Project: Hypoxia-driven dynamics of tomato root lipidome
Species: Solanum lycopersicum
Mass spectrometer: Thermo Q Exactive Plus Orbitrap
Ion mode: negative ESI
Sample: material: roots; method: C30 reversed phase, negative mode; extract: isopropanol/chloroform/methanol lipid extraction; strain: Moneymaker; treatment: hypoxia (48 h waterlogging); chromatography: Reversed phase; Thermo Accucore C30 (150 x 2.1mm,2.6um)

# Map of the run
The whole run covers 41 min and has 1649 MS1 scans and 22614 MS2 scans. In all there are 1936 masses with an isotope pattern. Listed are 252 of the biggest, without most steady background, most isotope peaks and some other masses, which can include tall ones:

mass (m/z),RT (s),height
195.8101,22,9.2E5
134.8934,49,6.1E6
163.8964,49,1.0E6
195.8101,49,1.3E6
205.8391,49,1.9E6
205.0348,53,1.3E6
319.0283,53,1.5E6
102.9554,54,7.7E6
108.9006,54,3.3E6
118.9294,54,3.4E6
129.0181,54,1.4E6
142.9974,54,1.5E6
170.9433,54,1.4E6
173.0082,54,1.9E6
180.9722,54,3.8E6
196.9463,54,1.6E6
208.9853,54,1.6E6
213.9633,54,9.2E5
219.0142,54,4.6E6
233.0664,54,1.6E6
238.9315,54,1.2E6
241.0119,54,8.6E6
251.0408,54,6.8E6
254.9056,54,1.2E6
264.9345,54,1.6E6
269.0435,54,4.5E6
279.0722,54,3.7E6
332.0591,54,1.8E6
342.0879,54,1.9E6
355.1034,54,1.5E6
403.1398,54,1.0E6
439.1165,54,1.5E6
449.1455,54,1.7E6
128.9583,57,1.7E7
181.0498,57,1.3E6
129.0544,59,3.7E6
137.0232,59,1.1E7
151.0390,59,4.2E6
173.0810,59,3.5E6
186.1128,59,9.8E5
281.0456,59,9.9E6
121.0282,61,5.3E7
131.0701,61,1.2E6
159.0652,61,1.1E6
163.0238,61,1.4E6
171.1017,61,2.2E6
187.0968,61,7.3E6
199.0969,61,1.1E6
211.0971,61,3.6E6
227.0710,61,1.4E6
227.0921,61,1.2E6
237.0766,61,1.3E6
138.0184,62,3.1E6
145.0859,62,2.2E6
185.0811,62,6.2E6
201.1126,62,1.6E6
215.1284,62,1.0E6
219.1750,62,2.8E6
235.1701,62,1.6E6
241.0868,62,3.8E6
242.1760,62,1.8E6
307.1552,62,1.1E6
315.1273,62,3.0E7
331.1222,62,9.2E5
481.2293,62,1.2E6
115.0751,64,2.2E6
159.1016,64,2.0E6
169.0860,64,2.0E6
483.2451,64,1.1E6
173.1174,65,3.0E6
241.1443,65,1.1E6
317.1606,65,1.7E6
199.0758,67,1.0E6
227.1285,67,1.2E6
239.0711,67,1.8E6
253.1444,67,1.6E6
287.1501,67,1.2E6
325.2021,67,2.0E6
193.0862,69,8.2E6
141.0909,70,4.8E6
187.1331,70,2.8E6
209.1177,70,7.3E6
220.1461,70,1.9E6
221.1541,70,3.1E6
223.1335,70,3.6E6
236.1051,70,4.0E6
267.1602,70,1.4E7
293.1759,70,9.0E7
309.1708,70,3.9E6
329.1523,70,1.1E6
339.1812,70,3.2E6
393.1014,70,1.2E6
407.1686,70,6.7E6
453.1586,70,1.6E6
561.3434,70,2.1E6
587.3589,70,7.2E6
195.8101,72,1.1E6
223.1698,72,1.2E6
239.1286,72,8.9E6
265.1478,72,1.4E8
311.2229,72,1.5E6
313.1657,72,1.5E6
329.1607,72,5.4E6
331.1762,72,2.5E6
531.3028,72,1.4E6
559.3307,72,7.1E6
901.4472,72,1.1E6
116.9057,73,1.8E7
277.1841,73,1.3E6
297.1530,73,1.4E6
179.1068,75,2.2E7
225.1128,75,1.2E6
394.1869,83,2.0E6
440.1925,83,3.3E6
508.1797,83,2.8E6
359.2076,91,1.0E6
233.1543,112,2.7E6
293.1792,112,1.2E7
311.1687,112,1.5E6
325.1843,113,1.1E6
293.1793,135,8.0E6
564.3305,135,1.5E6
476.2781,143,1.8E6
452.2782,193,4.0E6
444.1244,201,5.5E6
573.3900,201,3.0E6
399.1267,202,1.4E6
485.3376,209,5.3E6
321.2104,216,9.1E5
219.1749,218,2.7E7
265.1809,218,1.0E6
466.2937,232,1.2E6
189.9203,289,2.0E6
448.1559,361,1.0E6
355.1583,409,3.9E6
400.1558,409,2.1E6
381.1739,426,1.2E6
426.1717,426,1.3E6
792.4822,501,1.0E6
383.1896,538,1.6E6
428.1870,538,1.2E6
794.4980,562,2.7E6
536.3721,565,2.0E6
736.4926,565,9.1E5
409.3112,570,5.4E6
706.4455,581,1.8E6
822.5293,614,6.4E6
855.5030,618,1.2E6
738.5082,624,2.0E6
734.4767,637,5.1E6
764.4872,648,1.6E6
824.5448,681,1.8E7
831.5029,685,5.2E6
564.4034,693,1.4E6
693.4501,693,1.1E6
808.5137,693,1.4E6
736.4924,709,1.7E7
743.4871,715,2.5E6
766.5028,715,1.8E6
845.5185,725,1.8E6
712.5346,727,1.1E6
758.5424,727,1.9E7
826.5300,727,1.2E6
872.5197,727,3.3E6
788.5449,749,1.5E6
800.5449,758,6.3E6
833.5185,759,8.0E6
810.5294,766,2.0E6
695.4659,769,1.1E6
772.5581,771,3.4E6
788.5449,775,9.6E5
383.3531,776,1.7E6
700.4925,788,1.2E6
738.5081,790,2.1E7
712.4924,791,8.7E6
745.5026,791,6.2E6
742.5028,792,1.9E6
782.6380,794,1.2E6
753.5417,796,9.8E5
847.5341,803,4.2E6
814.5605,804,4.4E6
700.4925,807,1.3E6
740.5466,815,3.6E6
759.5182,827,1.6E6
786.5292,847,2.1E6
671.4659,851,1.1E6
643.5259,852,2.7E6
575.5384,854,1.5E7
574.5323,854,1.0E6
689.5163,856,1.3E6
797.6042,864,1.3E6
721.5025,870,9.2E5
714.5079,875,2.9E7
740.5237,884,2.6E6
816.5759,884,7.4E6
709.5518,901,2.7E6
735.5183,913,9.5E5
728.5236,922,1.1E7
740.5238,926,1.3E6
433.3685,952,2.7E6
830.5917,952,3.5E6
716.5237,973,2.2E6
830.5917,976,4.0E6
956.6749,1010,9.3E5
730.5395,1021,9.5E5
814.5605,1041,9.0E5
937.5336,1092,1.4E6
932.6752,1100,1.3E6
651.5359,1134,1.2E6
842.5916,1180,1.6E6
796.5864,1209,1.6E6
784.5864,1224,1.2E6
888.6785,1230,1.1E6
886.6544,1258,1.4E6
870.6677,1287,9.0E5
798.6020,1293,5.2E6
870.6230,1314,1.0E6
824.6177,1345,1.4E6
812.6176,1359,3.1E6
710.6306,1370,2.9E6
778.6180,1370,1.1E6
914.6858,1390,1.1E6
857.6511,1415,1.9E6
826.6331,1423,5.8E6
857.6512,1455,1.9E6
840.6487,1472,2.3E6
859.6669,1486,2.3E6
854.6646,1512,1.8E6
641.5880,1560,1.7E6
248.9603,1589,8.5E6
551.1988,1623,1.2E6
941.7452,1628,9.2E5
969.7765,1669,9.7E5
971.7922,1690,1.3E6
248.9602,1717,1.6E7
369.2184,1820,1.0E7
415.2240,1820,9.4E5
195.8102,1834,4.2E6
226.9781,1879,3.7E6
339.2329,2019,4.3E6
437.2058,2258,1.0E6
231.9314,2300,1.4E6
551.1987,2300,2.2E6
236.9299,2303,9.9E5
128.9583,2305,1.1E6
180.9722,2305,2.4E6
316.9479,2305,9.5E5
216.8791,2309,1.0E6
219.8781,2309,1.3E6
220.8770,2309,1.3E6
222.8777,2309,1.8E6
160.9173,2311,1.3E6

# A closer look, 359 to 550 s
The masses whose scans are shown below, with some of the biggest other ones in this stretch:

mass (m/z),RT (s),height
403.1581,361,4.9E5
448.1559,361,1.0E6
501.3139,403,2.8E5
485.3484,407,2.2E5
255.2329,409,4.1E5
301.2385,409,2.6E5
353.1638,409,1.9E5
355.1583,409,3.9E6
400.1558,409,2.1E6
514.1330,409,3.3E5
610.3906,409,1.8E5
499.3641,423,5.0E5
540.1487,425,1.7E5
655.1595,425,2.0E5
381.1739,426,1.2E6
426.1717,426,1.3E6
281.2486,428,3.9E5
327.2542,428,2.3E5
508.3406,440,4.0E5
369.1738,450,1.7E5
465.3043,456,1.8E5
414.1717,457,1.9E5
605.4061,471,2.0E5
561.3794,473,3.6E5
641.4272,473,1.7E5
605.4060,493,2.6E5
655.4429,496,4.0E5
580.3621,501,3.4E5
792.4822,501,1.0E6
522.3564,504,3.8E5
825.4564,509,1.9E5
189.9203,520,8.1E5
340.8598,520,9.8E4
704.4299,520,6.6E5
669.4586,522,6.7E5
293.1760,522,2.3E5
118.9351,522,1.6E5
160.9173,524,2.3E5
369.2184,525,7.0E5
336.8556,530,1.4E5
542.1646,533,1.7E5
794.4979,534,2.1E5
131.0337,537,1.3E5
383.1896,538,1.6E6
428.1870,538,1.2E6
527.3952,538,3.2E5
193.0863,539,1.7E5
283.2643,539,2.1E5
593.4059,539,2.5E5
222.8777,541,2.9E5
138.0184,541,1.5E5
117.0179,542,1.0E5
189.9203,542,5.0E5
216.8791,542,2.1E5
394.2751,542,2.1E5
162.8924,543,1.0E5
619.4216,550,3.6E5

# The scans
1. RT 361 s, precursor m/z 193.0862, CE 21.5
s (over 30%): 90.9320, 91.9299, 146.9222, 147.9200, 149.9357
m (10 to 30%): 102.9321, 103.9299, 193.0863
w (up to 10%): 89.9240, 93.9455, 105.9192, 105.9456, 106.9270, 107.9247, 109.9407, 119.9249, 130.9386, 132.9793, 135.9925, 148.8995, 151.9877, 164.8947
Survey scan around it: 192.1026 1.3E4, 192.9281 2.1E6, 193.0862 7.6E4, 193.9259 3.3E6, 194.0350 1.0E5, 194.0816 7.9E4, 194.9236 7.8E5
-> Likely inorganic or metal-containing ion. The spectrum may be mixed.

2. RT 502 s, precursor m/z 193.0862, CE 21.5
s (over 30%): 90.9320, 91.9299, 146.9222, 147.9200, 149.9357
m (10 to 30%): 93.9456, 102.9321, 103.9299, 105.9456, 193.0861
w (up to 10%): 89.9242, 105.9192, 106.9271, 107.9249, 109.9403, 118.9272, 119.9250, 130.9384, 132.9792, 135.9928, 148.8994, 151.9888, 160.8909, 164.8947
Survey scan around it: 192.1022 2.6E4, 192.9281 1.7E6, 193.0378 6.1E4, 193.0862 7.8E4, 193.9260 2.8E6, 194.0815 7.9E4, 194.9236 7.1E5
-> Likely inorganic or metal-containing ion. The spectrum may be mixed.

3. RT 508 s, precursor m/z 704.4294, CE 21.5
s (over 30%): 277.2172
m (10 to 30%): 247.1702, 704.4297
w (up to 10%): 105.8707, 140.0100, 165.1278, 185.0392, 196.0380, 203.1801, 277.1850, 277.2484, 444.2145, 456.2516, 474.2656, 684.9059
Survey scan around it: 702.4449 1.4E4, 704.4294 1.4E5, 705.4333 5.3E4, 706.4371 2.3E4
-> PE 16:4_18:3, C39H64NO8P, [M-H]-; phosphatidylethanolamine by its class-specific fragments.
Assigned peaks:
  247.1702: C16H23O2-
  277.2172: C18H29O2-
  444.2145: C21H35NO7P-
  704.4297: C39H63NO8P- precursor

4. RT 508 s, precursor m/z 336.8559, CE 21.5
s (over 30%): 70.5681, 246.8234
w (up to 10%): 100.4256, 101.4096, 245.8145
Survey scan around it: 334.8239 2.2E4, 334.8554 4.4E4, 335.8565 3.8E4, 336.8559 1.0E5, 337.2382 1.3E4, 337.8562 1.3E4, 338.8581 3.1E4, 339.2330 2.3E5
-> Likely inorganic or metal-containing ion. A better scan would help confirm this.

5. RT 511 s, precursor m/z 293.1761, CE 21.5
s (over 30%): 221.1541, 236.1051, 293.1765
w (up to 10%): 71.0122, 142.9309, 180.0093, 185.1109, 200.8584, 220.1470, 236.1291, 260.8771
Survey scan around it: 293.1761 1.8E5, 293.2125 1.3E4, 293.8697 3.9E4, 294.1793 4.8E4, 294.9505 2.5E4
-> C17H25O4-; most likely C17H26O4 as [M-H]-. No structure assigned.
Structure candidates for C17H26O4 [M-H]-, most likely first:
  0.37 CC(C)(C)C1=CC(O)(CCC(=O)O)C=C(C(C)(C)C)C1=O
  0.04 CCOC(=O)C1=CC(O)(C(C)(C)C)C(=O)C(C(C)(C)C)=C1
  0.04 (3,5-ditert-butyl-4-hydroxyphenyl) 3-hydroxypropanoate, CC(C)(C)c1cc(OC(=O)CCO)cc(C(C)(C)C)c1O
  0.55 something else
Assigned peaks:
  221.1541: C14H21O2-
  236.1051: C13H16O4-•
  293.1765: C17H25O4- precursor

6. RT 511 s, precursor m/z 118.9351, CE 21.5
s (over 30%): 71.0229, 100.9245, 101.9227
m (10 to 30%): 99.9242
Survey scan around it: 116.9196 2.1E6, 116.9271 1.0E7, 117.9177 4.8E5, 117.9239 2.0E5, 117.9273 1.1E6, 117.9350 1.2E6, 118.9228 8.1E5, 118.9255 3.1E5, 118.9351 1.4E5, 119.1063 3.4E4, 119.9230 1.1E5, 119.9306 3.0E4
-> Likely inorganic or metal-containing ion. A better scan would help confirm this. The spectrum may be mixed.

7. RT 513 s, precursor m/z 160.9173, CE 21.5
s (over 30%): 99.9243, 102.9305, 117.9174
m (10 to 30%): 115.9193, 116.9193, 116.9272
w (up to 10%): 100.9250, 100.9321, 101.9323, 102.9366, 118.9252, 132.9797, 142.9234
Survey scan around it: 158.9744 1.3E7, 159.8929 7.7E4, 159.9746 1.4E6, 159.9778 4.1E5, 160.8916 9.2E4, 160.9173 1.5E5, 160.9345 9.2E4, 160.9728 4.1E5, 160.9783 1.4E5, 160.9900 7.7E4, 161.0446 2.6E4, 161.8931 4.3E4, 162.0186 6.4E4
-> Likely inorganic or metal-containing ion. The spectrum may be mixed.

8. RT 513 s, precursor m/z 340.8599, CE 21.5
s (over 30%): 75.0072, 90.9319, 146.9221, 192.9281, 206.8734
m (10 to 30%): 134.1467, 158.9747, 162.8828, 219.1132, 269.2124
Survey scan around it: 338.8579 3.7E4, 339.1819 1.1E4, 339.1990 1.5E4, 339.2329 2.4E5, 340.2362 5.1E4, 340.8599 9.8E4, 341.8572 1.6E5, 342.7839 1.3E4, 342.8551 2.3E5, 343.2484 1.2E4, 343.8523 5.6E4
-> Likely inorganic or metal-containing ion.

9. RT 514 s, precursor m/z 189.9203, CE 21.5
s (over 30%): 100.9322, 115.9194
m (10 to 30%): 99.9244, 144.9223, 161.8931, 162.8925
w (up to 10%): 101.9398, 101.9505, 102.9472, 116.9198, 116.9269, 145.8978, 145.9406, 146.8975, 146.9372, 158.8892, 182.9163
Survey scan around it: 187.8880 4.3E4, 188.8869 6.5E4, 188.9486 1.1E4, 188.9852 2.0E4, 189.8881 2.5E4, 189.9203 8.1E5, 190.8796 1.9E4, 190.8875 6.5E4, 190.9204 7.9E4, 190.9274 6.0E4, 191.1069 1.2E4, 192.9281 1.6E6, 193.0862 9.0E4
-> Likely inorganic or metal-containing ion.

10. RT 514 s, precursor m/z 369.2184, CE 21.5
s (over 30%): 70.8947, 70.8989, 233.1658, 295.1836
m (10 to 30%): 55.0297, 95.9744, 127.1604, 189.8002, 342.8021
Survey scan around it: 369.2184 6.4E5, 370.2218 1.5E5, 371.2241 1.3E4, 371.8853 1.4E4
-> Best ion formula, uncertain: C22H29N2O3-. A better scan would help confirm this. Much of the strong signal is not assigned to this ion.

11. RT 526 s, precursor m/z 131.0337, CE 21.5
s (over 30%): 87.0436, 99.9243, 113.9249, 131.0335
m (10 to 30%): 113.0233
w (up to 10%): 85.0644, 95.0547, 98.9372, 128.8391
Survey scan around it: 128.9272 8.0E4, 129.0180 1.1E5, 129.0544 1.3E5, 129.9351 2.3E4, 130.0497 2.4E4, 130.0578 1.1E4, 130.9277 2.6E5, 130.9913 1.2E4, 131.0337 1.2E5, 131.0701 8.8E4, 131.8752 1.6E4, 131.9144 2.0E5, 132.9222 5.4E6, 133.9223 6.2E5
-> Neutral losses: CO2 to 87.0436. The spectrum may be mixed.

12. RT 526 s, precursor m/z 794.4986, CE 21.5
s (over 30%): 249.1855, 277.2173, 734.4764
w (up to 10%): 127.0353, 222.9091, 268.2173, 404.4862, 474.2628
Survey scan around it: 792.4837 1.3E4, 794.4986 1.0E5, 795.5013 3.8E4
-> Level 3: PC 16:3_18:3 | C42H72NO8P | [M+HCOO]-.
Assigned peaks:
  249.1855: C16H25O2-
  277.2173: C18H29O2-
  474.2628: C23H41NO7P-
  734.4764: C41H69NO8P-

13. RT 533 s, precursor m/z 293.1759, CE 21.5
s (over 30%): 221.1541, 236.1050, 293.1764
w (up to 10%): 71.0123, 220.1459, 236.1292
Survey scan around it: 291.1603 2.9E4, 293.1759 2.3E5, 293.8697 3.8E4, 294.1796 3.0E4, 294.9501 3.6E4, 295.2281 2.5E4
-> Composition C17H25O4-; not identified further.
Assigned peaks:
  221.1541: C14H21O2-
  236.1050: C13H16O4-•
  293.1764: C17H25O4- precursor

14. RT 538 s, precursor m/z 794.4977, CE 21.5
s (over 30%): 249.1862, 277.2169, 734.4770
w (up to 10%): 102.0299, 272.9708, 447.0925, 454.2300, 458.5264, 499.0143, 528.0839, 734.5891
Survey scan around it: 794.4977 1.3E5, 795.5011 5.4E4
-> Fragments are those of a phosphatidylcholine. Mass fits PC 16:3_18:3, C42H72NO8P, as [M+HCOO]-. Chain lengths come from the fragments; sn-positions and double-bond positions are open.
Assigned peaks:
  249.1862: C16H25O2-
  277.2169: C18H29O2-
  734.4770: C41H69NO8P-

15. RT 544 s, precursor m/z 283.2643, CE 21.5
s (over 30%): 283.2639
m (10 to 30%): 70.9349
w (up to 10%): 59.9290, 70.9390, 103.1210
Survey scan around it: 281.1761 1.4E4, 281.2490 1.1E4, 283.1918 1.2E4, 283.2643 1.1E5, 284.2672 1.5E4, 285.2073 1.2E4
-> Best ion formula, uncertain: C18H35O2-.

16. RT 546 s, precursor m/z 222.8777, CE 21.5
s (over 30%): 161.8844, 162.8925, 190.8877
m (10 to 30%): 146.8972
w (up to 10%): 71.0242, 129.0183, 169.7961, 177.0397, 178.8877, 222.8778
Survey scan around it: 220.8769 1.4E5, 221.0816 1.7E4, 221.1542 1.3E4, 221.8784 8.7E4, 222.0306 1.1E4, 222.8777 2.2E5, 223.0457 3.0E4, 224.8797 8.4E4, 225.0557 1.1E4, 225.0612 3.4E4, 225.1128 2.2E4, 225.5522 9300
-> Likely inorganic or metal-containing ion.

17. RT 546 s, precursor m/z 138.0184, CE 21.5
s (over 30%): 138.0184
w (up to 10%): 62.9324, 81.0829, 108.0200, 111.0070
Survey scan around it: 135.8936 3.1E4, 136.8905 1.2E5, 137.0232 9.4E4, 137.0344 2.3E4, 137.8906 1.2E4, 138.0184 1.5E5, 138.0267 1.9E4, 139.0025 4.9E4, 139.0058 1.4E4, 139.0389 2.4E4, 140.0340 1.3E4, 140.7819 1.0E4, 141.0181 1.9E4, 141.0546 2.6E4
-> Likely inorganic or metal-containing ion. A better scan would help confirm this.

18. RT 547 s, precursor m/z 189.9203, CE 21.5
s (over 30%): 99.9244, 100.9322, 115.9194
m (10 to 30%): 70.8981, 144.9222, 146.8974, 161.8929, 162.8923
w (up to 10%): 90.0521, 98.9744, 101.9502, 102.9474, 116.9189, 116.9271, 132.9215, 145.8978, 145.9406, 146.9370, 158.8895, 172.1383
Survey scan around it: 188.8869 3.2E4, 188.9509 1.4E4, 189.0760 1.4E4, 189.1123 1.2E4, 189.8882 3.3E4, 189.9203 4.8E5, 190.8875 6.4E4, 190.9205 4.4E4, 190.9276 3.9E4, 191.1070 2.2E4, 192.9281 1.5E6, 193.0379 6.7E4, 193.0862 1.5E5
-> Likely inorganic or metal-containing ion.

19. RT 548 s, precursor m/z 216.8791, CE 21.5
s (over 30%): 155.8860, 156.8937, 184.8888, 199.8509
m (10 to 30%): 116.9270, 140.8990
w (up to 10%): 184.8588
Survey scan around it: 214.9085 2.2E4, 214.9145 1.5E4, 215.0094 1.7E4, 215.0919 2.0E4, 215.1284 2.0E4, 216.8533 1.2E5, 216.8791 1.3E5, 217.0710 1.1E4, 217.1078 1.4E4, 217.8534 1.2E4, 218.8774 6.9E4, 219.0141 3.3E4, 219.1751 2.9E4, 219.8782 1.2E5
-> Likely inorganic or metal-containing ion. The spectrum may be mixed.

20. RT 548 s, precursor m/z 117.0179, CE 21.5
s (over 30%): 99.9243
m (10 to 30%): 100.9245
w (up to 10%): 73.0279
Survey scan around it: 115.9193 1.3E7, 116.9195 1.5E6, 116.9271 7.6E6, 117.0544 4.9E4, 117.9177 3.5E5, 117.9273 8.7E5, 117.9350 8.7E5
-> Likely inorganic or metal-containing ion. The spectrum may be mixed.

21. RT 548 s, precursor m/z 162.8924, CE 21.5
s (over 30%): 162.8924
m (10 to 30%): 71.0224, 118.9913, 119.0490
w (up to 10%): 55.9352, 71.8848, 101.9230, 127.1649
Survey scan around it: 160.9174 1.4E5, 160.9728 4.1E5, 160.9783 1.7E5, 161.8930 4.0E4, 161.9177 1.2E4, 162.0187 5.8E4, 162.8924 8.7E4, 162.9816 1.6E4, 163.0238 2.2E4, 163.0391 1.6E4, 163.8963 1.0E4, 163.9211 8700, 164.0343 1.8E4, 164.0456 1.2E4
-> Likely inorganic or metal-containing ion. A better scan would help confirm this.

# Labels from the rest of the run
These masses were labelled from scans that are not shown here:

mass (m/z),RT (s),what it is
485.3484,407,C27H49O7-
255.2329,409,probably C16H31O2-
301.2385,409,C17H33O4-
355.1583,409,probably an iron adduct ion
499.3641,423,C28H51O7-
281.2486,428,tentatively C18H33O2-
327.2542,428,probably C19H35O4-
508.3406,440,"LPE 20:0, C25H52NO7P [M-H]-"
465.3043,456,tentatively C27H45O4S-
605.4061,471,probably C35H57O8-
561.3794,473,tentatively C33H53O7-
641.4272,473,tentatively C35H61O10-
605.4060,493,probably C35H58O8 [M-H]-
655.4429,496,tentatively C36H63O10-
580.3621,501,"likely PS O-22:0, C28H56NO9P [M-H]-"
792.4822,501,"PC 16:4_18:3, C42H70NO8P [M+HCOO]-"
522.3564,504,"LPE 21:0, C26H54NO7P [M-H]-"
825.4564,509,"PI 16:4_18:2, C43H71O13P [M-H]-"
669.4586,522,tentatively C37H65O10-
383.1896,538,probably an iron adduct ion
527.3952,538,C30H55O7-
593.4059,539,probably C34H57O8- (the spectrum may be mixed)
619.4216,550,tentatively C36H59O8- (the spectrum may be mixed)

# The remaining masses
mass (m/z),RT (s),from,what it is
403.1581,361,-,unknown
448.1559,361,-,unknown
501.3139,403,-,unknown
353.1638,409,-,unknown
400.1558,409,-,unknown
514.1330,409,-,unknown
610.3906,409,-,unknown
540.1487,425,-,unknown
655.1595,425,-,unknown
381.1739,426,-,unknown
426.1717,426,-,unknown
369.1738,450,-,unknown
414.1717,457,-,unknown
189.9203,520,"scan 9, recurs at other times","probably an inorganic or metal-containing ion (perhaps background, or a peak's tail)"
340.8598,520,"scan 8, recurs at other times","probably an inorganic or metal-containing ion (perhaps background, or a peak's tail)"
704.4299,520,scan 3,"PE 16:4_18:3, C39H64NO8P [M-H]-"
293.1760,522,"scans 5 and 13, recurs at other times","probably C17H26O4 [M-H]- (perhaps background, or a peak's tail)"
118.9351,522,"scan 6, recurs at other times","probably an inorganic or metal-containing ion (perhaps background, or a peak's tail)"
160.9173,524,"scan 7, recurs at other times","probably an inorganic or metal-containing ion (perhaps background, or a peak's tail)"
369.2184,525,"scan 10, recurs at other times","tentatively C22H29N2O3- (the spectrum may be mixed) (perhaps background, or a peak's tail)"
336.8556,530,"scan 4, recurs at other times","probably an inorganic or metal-containing ion (perhaps background, or a peak's tail)"
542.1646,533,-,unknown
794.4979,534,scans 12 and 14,"PC 16:3_18:3, C42H72NO8P [M+HCOO]-"
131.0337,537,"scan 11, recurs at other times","unknown (perhaps background, or a peak's tail)"
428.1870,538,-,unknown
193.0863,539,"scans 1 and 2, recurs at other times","probably an inorganic or metal-containing ion (perhaps background, or a peak's tail)"
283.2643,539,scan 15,tentatively C18H35O2-
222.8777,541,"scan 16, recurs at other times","probably an inorganic or metal-containing ion (perhaps background, or a peak's tail)"
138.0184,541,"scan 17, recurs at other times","probably an inorganic or metal-containing ion (perhaps background, or a peak's tail)"
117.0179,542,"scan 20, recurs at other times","probably an inorganic or metal-containing ion (perhaps background, or a peak's tail)"
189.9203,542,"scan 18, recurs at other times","probably an inorganic or metal-containing ion (perhaps background, or a peak's tail)"
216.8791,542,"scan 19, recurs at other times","probably an inorganic or metal-containing ion (perhaps background, or a peak's tail)"
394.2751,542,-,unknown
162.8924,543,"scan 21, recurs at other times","probably an inorganic or metal-containing ion (perhaps background, or a peak's tail)"